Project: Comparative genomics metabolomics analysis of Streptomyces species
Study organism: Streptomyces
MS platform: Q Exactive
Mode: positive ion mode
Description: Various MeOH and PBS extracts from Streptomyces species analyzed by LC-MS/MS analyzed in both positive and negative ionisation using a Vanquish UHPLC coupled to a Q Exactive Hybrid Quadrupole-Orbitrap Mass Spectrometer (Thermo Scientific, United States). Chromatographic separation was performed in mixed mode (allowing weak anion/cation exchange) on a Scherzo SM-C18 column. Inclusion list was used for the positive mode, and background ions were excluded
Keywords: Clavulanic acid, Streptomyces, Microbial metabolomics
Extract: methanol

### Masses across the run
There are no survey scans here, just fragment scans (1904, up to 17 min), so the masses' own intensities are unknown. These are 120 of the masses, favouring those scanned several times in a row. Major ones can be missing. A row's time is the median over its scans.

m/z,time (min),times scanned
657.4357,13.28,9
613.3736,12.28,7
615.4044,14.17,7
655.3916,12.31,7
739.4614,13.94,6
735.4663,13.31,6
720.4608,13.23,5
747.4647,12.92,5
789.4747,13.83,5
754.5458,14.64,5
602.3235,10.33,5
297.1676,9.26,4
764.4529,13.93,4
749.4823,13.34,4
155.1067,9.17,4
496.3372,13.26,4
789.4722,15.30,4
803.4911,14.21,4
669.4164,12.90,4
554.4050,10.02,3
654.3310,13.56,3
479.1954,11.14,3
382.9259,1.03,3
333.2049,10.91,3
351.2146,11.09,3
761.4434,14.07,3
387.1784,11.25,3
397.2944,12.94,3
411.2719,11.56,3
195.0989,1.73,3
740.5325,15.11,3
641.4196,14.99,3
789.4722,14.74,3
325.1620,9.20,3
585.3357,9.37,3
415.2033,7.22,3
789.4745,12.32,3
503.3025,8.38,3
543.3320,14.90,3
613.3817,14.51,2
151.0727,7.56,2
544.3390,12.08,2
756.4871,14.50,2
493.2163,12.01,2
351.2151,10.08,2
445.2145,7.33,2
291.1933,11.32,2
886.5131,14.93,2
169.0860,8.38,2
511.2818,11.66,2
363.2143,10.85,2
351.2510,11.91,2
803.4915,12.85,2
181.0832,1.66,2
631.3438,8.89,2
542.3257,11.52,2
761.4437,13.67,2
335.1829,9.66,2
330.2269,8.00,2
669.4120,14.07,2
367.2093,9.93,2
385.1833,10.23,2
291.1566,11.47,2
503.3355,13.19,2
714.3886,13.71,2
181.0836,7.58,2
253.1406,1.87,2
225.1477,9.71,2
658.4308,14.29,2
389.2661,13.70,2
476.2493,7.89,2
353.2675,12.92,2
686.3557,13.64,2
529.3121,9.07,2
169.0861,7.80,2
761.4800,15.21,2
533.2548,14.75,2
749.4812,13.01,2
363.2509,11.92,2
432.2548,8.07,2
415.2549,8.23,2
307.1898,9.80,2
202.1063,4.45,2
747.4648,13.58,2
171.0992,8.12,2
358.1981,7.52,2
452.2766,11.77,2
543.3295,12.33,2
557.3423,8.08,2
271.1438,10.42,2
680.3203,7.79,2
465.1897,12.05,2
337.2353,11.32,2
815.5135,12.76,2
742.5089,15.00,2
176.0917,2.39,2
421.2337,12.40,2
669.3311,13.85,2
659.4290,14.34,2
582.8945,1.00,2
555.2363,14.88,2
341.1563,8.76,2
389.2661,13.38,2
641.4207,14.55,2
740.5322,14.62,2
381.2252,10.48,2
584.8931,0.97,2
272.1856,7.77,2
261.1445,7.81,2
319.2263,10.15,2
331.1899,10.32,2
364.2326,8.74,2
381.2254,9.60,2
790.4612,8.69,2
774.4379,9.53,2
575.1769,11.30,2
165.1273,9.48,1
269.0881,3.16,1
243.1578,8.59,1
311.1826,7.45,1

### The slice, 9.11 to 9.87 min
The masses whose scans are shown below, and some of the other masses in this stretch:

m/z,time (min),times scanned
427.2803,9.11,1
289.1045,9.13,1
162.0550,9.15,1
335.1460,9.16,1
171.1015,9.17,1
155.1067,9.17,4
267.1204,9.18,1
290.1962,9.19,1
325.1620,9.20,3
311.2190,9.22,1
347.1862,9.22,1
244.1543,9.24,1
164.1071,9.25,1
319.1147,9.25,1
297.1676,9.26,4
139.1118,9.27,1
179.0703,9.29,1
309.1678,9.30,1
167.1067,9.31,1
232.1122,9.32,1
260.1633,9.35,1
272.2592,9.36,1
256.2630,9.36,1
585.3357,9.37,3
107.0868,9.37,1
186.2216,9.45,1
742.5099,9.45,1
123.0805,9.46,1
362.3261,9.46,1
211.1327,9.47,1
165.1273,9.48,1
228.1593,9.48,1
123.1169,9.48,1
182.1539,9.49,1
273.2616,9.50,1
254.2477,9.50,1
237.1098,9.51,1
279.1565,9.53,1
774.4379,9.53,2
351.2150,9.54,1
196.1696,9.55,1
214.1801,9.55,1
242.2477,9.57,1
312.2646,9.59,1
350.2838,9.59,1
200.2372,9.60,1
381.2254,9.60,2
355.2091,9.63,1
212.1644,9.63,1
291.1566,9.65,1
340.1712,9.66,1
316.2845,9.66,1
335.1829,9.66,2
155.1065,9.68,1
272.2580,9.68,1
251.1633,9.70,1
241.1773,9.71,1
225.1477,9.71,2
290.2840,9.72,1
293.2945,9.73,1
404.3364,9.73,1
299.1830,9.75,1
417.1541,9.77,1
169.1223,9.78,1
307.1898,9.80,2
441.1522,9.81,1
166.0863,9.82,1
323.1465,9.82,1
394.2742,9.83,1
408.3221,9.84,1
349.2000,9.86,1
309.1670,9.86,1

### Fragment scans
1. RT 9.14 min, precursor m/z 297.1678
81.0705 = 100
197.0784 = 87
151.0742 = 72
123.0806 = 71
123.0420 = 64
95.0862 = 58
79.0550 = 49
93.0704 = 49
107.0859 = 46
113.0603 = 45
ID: By mass alone: 107.0859 C8H11+, 95.0862 C7H11+, 93.0704 C7H9+, 81.0705 C6H9+, 79.0550 C6H7+. Formula: undetermined. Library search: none.

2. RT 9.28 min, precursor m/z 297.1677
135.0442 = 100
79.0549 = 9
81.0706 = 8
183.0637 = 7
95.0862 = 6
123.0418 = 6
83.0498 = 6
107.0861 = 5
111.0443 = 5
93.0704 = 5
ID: Best ion formula, uncertain: C14H26NaO5+. Another ion of the same compound would help confirm this.

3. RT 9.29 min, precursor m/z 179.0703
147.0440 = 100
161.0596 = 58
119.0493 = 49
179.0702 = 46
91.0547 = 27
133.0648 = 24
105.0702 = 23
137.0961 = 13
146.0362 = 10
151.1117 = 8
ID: The precursor loses H2O (water) to 161.0596, CH4O (methanol) to 147.0440. Marker ions: 147.0440 coumaroyl acylium, 91.0547 benzyl/tropylium. Putatively Coniferyl aldehyde (C10H10O3, [M+H]+): COc1cc(C=CC=O)ccc1O

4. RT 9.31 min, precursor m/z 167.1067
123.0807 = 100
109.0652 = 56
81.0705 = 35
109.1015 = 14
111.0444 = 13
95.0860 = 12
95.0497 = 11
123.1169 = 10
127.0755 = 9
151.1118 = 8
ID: The ion is C10H15O2+.

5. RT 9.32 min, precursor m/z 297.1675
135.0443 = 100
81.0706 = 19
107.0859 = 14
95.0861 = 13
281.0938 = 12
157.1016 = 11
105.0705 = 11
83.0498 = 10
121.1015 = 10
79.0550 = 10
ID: Best ion formula, uncertain: C14H26NaO5+. Another ion of the same compound would help confirm this.

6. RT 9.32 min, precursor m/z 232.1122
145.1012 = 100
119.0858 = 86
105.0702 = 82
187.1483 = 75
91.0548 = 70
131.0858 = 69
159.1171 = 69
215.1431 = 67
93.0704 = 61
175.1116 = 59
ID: By mass alone: 93.0704 C7H9+, 91.0548 C7H7+. Commonly read as 91.0548 (benzyl or tropylium), though other structures fit. Ranked ion formulas (unconfirmed): C17H14N+, score 0.59. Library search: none.

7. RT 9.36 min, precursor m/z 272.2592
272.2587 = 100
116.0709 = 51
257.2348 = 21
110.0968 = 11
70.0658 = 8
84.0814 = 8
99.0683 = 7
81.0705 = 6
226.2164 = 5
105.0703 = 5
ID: The ion is C16H34NO2+.
Possible structures for C16H33NO2 [M+H]+ (probability): delmopinol, CCCC(CCC)CCCC1COCCN1CCO (35%); not listed (65%)

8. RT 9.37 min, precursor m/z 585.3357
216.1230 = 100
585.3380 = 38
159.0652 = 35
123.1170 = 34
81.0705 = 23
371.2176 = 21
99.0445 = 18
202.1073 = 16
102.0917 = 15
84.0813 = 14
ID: Best ion formula, uncertain: C29H49N2O10+.

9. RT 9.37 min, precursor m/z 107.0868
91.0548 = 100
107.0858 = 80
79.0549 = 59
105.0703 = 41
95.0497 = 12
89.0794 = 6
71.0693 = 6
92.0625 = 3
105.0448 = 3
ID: Precursor loses C2H4 to 79.0549. By mass alone: 105.0703 C8H9+, 91.0548 C7H7+, 79.0549 C6H7+. Commonly read as 91.0548 (benzyl or tropylium), though other structures fit. Formula: undetermined. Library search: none.

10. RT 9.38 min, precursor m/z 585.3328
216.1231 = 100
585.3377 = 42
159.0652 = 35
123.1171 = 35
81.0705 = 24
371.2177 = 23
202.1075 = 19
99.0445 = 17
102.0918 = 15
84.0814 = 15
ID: By mass alone: 123.1171 C9H15+, 102.0918 C5H12NO+, 99.0445 C5H7O2+, 84.0814 C5H10N+, 81.0705 C6H9+. Commonly read as 84.0814 (lysine or pipecolate immonium), though other structures fit. Ranked ion formulas (unconfirmed): C36H45N2O5+, score 0.31. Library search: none.

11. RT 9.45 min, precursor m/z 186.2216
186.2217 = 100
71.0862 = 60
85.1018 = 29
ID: The ion is C12H28N+.

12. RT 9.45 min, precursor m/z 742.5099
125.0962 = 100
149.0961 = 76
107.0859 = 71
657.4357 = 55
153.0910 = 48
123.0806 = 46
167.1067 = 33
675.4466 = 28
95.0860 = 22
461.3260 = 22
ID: Tentatively Nigericin, COC1CC(CC2CCC(C)C(C(C)C(=O)O)O2)OC2(OC(C)(C3CCC(C)(C4OC(C5OC(O)(CO)C(C)CC5C)CC4C)O3)CC2C)C1C (C40H68O11, [M+NH4]+).
Possible structures for C40H68O11 [M+NH4]+ (probability): Nigericin, COC1CC(CC2CCC(C)C(C(C)C(=O)O)O2)OC2(OC(C)(C3CCC(C)(C4OC(C5OC(O)(CO)C(C)CC5C)CC4C)O3)CC2C)C1C (53%); Abierixin, COC1CC(CC(O)CCC(C)C=C(C)C(=O)O)OC2(OC(C)(C3CCC(C)(C4OC(C5OC(O)(CO)C(C)CC5C)CC4C)O3)CC2C)C1C (12%); CC1CC(C)C(O)(CO)OC1C1CC(C)C(C2(C)CCC(C3(C)CC(C)C4(OC(CC5CCC(C)C(C(C)C(=O)O)O5)CC(CO)C4C)O3)O2)O1 (4%); not listed (31%)

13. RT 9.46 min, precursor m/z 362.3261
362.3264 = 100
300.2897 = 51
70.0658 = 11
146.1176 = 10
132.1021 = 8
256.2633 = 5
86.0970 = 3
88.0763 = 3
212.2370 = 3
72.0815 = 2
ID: Fragment formulas: 300.2897 C18H38NO2+, 146.1176 C7H16NO2+, 132.1021 C6H14NO2+, 70.0658 C4H8N+. The ion is C20H44NO4+.

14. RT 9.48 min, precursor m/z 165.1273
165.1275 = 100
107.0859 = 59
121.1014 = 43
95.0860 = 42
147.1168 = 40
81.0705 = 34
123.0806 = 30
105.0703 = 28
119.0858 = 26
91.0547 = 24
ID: The ion is C11H17O+.

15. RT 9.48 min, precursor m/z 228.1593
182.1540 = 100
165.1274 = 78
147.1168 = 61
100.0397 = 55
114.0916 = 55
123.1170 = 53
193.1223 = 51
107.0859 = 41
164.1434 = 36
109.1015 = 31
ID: The ion is C12H22NO3+.

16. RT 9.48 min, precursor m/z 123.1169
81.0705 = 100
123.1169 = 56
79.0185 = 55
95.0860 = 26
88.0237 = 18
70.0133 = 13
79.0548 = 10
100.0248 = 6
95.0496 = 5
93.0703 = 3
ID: The ion is C9H15+.

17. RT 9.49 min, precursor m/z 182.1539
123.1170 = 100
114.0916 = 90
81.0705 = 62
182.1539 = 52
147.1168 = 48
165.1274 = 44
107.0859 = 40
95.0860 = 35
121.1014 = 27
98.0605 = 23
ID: The ion is C11H20NO+.

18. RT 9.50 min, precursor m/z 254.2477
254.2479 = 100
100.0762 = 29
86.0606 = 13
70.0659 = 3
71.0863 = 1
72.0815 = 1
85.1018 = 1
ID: The ion is C16H32NO+.

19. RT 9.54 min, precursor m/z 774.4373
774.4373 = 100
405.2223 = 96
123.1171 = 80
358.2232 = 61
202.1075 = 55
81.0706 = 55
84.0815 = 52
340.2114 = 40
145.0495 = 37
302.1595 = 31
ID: By mass alone: 123.1171 C9H15+, 84.0815 C5H10N+, 81.0706 C6H9+. Commonly read as 84.0815 (lysine or pipecolate immonium), though other structures fit. Formula: undetermined. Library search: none.

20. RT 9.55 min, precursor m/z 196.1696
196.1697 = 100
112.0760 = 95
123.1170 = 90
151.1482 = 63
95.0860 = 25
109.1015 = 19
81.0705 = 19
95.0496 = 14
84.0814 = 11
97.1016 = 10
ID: Fragment formulas: 151.1482 C11H19+, 123.1170 C9H15+, 112.0760 C6H10NO+, 109.1015 C8H13+, 95.0860 C7H11+, 81.0705 C6H9+. The ion is C12H22NO+.

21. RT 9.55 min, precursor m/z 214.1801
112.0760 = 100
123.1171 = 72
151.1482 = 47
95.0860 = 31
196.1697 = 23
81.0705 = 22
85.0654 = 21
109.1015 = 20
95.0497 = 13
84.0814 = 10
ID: The ion is C12H24NO2+.

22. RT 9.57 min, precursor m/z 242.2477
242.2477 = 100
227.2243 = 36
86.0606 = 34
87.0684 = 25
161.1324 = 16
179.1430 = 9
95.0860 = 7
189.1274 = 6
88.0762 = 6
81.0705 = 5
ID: Assigned product ions: 95.0860 C7H11+, 86.0606 C4H8NO+. C15H32NO+; most likely C15H31NO as [M+H]+. No structure assigned.

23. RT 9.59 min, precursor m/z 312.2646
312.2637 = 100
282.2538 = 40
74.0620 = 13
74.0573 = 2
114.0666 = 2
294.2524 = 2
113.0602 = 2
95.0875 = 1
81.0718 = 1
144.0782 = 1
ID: Precursor loses CH2O to 282.2538. By mass alone: 114.0666 C4H8N3O+, 113.0602 C6H9O2+. Formula: undetermined. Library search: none.

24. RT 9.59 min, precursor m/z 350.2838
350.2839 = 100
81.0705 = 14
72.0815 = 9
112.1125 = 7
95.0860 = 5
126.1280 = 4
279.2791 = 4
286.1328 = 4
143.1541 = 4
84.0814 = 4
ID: Best ion formula, uncertain: C25H36N+.
Possible structures for C25H35N [M+H]+ (probability): CC1=C2CC34CCC(C)C2(CC1)C3(C)CC#CCC1CCCC12CN2C4 (31%); CC1CCC2(C)C(=CCC3C2CCC2(C)C(c4cccnc4)CCC32)C1 (5%); not listed (64%)

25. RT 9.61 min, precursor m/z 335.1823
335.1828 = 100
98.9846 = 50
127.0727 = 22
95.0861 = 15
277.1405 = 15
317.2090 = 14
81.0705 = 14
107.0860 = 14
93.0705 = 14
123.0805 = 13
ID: By mass alone: 123.0805 C8H11O+, 107.0860 C8H11+, 95.0861 C7H11+, 93.0705 C7H9+, 81.0705 C6H9+. Formula: undetermined. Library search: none.

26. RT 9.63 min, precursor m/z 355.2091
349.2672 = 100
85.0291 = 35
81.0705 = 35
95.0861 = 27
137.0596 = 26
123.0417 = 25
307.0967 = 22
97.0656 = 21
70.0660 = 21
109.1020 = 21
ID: By mass alone: 109.1020 C8H13+, 97.0656 C6H9O+, 95.0861 C7H11+, 85.0291 C4H5O2+, 81.0705 C6H9+. Formula: undetermined. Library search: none.

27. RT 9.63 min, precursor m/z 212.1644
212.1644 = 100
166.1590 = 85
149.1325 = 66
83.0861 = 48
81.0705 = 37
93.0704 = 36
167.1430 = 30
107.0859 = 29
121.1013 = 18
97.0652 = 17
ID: Assigned product ions: 166.1590 C11H20N+, 149.1325 C11H17+, 83.0861 C6H11+, 81.0705 C6H9+. The ion is C12H22NO2+.

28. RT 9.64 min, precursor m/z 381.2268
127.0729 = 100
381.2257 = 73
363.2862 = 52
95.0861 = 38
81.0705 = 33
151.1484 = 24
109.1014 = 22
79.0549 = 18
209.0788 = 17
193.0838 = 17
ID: By mass alone: 151.1484 C11H19+, 109.1014 C8H13+, 95.0861 C7H11+, 81.0705 C6H9+, 79.0549 C6H7+. Formula: undetermined. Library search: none.

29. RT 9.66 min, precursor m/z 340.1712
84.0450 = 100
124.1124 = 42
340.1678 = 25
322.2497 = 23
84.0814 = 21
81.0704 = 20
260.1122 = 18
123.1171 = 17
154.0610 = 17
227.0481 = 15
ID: By mass alone: 124.1124 C8H14N+, 123.1171 C9H15+, 84.0814 C5H10N+, 84.0450 C4H6NO+, 81.0704 C6H9+. Commonly read as 84.0814 (lysine or pipecolate immonium), 84.0450 (glutamate or glutamine fragment), though other structures fit. Ranked ion formulas (unconfirmed): C12H26N3O8+, score 0.10. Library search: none.

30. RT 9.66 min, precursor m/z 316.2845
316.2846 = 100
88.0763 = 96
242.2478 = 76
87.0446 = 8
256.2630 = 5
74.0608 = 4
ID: The ion is C18H38NO3+.

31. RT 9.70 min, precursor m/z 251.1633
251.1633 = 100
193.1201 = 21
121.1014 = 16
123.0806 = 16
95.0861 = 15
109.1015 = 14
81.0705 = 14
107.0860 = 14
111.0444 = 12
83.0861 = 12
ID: Peaks explained: 193.1201 C10H18NaO2+, 123.0806 C8H11O+, 121.1014 C9H13+. Best ion formula, uncertain: C13H24NaO3+.

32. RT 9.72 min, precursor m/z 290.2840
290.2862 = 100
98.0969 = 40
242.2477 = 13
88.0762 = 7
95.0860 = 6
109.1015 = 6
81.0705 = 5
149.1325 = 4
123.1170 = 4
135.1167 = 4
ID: Fragment formulas: 109.1015 C8H13+, 98.0969 C6H12N+, 95.0860 C7H11+, 81.0705 C6H9+. Best ion formula, uncertain: C20H36N+.

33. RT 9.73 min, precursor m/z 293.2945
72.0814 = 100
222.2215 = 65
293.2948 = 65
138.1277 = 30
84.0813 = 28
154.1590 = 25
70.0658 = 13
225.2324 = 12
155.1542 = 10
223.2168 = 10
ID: The ion is C19H37N2+.

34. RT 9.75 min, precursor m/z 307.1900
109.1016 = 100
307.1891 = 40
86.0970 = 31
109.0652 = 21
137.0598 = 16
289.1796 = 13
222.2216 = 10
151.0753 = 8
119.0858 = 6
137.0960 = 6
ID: Precursor loses H2O to 289.1796. By mass alone: 137.0960 C9H13O+, 119.0858 C9H11+, 109.1016 C8H13+, 109.0652 C7H9O+, 86.0970 C5H12N+. Commonly read as 86.0970 (leucine or isoleucine immonium), though other structures fit. Formula: undetermined. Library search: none.

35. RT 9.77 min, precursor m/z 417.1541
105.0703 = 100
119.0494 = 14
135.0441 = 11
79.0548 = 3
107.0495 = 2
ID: Assigned ions: 135.0441 C8H7O2+, 119.0494 C8H7O+, 105.0703 C8H9+. The ion is C22H25O8+.

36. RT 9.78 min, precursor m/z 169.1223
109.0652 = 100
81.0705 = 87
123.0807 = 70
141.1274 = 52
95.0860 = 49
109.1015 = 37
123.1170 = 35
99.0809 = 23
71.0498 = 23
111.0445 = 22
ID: Assigned ions: 141.1274 C9H17O+, 123.0807 C8H11O+, 109.0652 C7H9O+, 81.0705 C6H9+. The ion is C10H17O2+.

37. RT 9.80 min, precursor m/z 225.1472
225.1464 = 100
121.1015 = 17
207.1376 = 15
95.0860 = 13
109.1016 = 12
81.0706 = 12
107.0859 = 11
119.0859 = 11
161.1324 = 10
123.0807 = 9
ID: Precursor loses H2O to 207.1376, CH2O2 + H2O to 161.1324. By mass alone: 121.1015 C9H13+, 119.0859 C9H11+, 109.1016 C8H13+, 107.0859 C8H11+, 95.0860 C7H11+. Formula: undetermined. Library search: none.

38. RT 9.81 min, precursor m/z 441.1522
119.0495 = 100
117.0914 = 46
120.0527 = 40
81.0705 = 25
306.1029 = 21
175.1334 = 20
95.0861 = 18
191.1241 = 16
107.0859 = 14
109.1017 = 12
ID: C22H26NaO8+; most likely C22H26O8 as [M+Na]+. No structure assigned. A better scan would help confirm this.

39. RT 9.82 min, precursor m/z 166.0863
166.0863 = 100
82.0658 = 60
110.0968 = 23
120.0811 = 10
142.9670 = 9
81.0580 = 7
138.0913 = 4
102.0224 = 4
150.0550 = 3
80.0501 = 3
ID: The ion is C9H12NO2+.

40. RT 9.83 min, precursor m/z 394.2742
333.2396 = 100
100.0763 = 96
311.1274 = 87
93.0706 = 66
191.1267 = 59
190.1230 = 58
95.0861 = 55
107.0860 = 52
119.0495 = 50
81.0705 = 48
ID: By mass alone: 107.0860 C8H11+, 100.0763 C5H10NO+, 95.0861 C7H11+, 93.0706 C7H9+, 81.0705 C6H9+. Formula: undetermined. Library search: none.

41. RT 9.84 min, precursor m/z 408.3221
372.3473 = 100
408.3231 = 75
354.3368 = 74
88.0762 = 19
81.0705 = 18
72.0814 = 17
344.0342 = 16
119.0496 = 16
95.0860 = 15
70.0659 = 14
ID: Precursor loses HCl to 372.3473. By mass alone: 95.0860 C7H11+, 88.0762 C4H10NO+, 81.0705 C6H9+, 72.0814 C4H10N+, 70.0659 C4H8N+. Formula: undetermined. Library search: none.

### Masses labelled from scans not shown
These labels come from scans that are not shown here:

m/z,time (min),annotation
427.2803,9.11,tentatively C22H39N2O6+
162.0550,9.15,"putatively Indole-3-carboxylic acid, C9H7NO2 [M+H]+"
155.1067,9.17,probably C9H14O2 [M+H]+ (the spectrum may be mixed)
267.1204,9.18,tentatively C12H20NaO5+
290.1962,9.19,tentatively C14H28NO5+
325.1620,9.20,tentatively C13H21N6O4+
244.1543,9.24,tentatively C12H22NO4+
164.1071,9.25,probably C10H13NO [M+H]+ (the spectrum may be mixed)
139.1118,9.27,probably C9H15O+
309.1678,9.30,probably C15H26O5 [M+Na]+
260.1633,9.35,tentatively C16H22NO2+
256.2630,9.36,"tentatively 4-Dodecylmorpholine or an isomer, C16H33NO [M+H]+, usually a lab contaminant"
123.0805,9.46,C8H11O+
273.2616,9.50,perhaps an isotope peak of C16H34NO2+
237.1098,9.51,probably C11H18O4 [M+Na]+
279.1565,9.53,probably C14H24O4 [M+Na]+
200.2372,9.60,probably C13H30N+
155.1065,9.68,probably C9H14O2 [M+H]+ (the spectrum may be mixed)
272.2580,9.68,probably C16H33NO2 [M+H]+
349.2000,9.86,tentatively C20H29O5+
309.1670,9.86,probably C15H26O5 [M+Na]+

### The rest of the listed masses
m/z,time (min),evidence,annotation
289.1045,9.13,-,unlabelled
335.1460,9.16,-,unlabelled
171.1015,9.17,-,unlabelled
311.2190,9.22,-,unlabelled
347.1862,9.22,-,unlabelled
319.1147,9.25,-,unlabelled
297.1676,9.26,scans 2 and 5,tentatively C14H26NaO5+
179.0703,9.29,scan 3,"putatively Coniferyl aldehyde, C10H10O3 [M+H]+"
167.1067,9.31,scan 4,C10H15O2+
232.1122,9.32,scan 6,unlabelled
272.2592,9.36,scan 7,C16H34NO2+
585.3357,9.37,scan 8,tentatively C29H49N2O10+
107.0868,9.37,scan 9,unlabelled
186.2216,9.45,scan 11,C12H28N+
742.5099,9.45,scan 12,"tentatively Nigericin, C40H68O11 [M+NH4]+"
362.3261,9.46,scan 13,C20H44NO4+
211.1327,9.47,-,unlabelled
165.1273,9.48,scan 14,C11H17O+
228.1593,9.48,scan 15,C12H22NO3+
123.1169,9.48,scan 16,C9H15+
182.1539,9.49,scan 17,C11H20NO+
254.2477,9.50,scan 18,C16H32NO+
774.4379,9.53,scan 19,unlabelled
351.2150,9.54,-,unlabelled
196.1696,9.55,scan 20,C12H22NO+
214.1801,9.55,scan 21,C12H24NO2+
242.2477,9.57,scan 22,probably C15H31NO [M+H]+
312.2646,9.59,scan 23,unlabelled
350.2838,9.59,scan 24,tentatively C25H36N+
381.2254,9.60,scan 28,unlabelled
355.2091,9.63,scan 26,unlabelled
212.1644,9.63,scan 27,C12H22NO2+
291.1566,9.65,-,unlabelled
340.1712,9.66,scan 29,unlabelled
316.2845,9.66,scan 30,C18H38NO3+
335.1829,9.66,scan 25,unlabelled
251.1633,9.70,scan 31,tentatively C13H24NaO3+
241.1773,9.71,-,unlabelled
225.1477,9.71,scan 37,unlabelled
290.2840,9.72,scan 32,tentatively C20H36N+
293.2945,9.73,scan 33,C19H37N2+
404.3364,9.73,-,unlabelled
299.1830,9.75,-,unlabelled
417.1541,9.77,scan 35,C22H25O8+
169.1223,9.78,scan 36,C10H17O2+
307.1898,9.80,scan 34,unlabelled
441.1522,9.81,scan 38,probably C22H26O8 [M+Na]+
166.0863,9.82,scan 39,C9H12NO2+
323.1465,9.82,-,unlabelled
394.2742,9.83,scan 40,unlabelled
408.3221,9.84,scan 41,unlabelled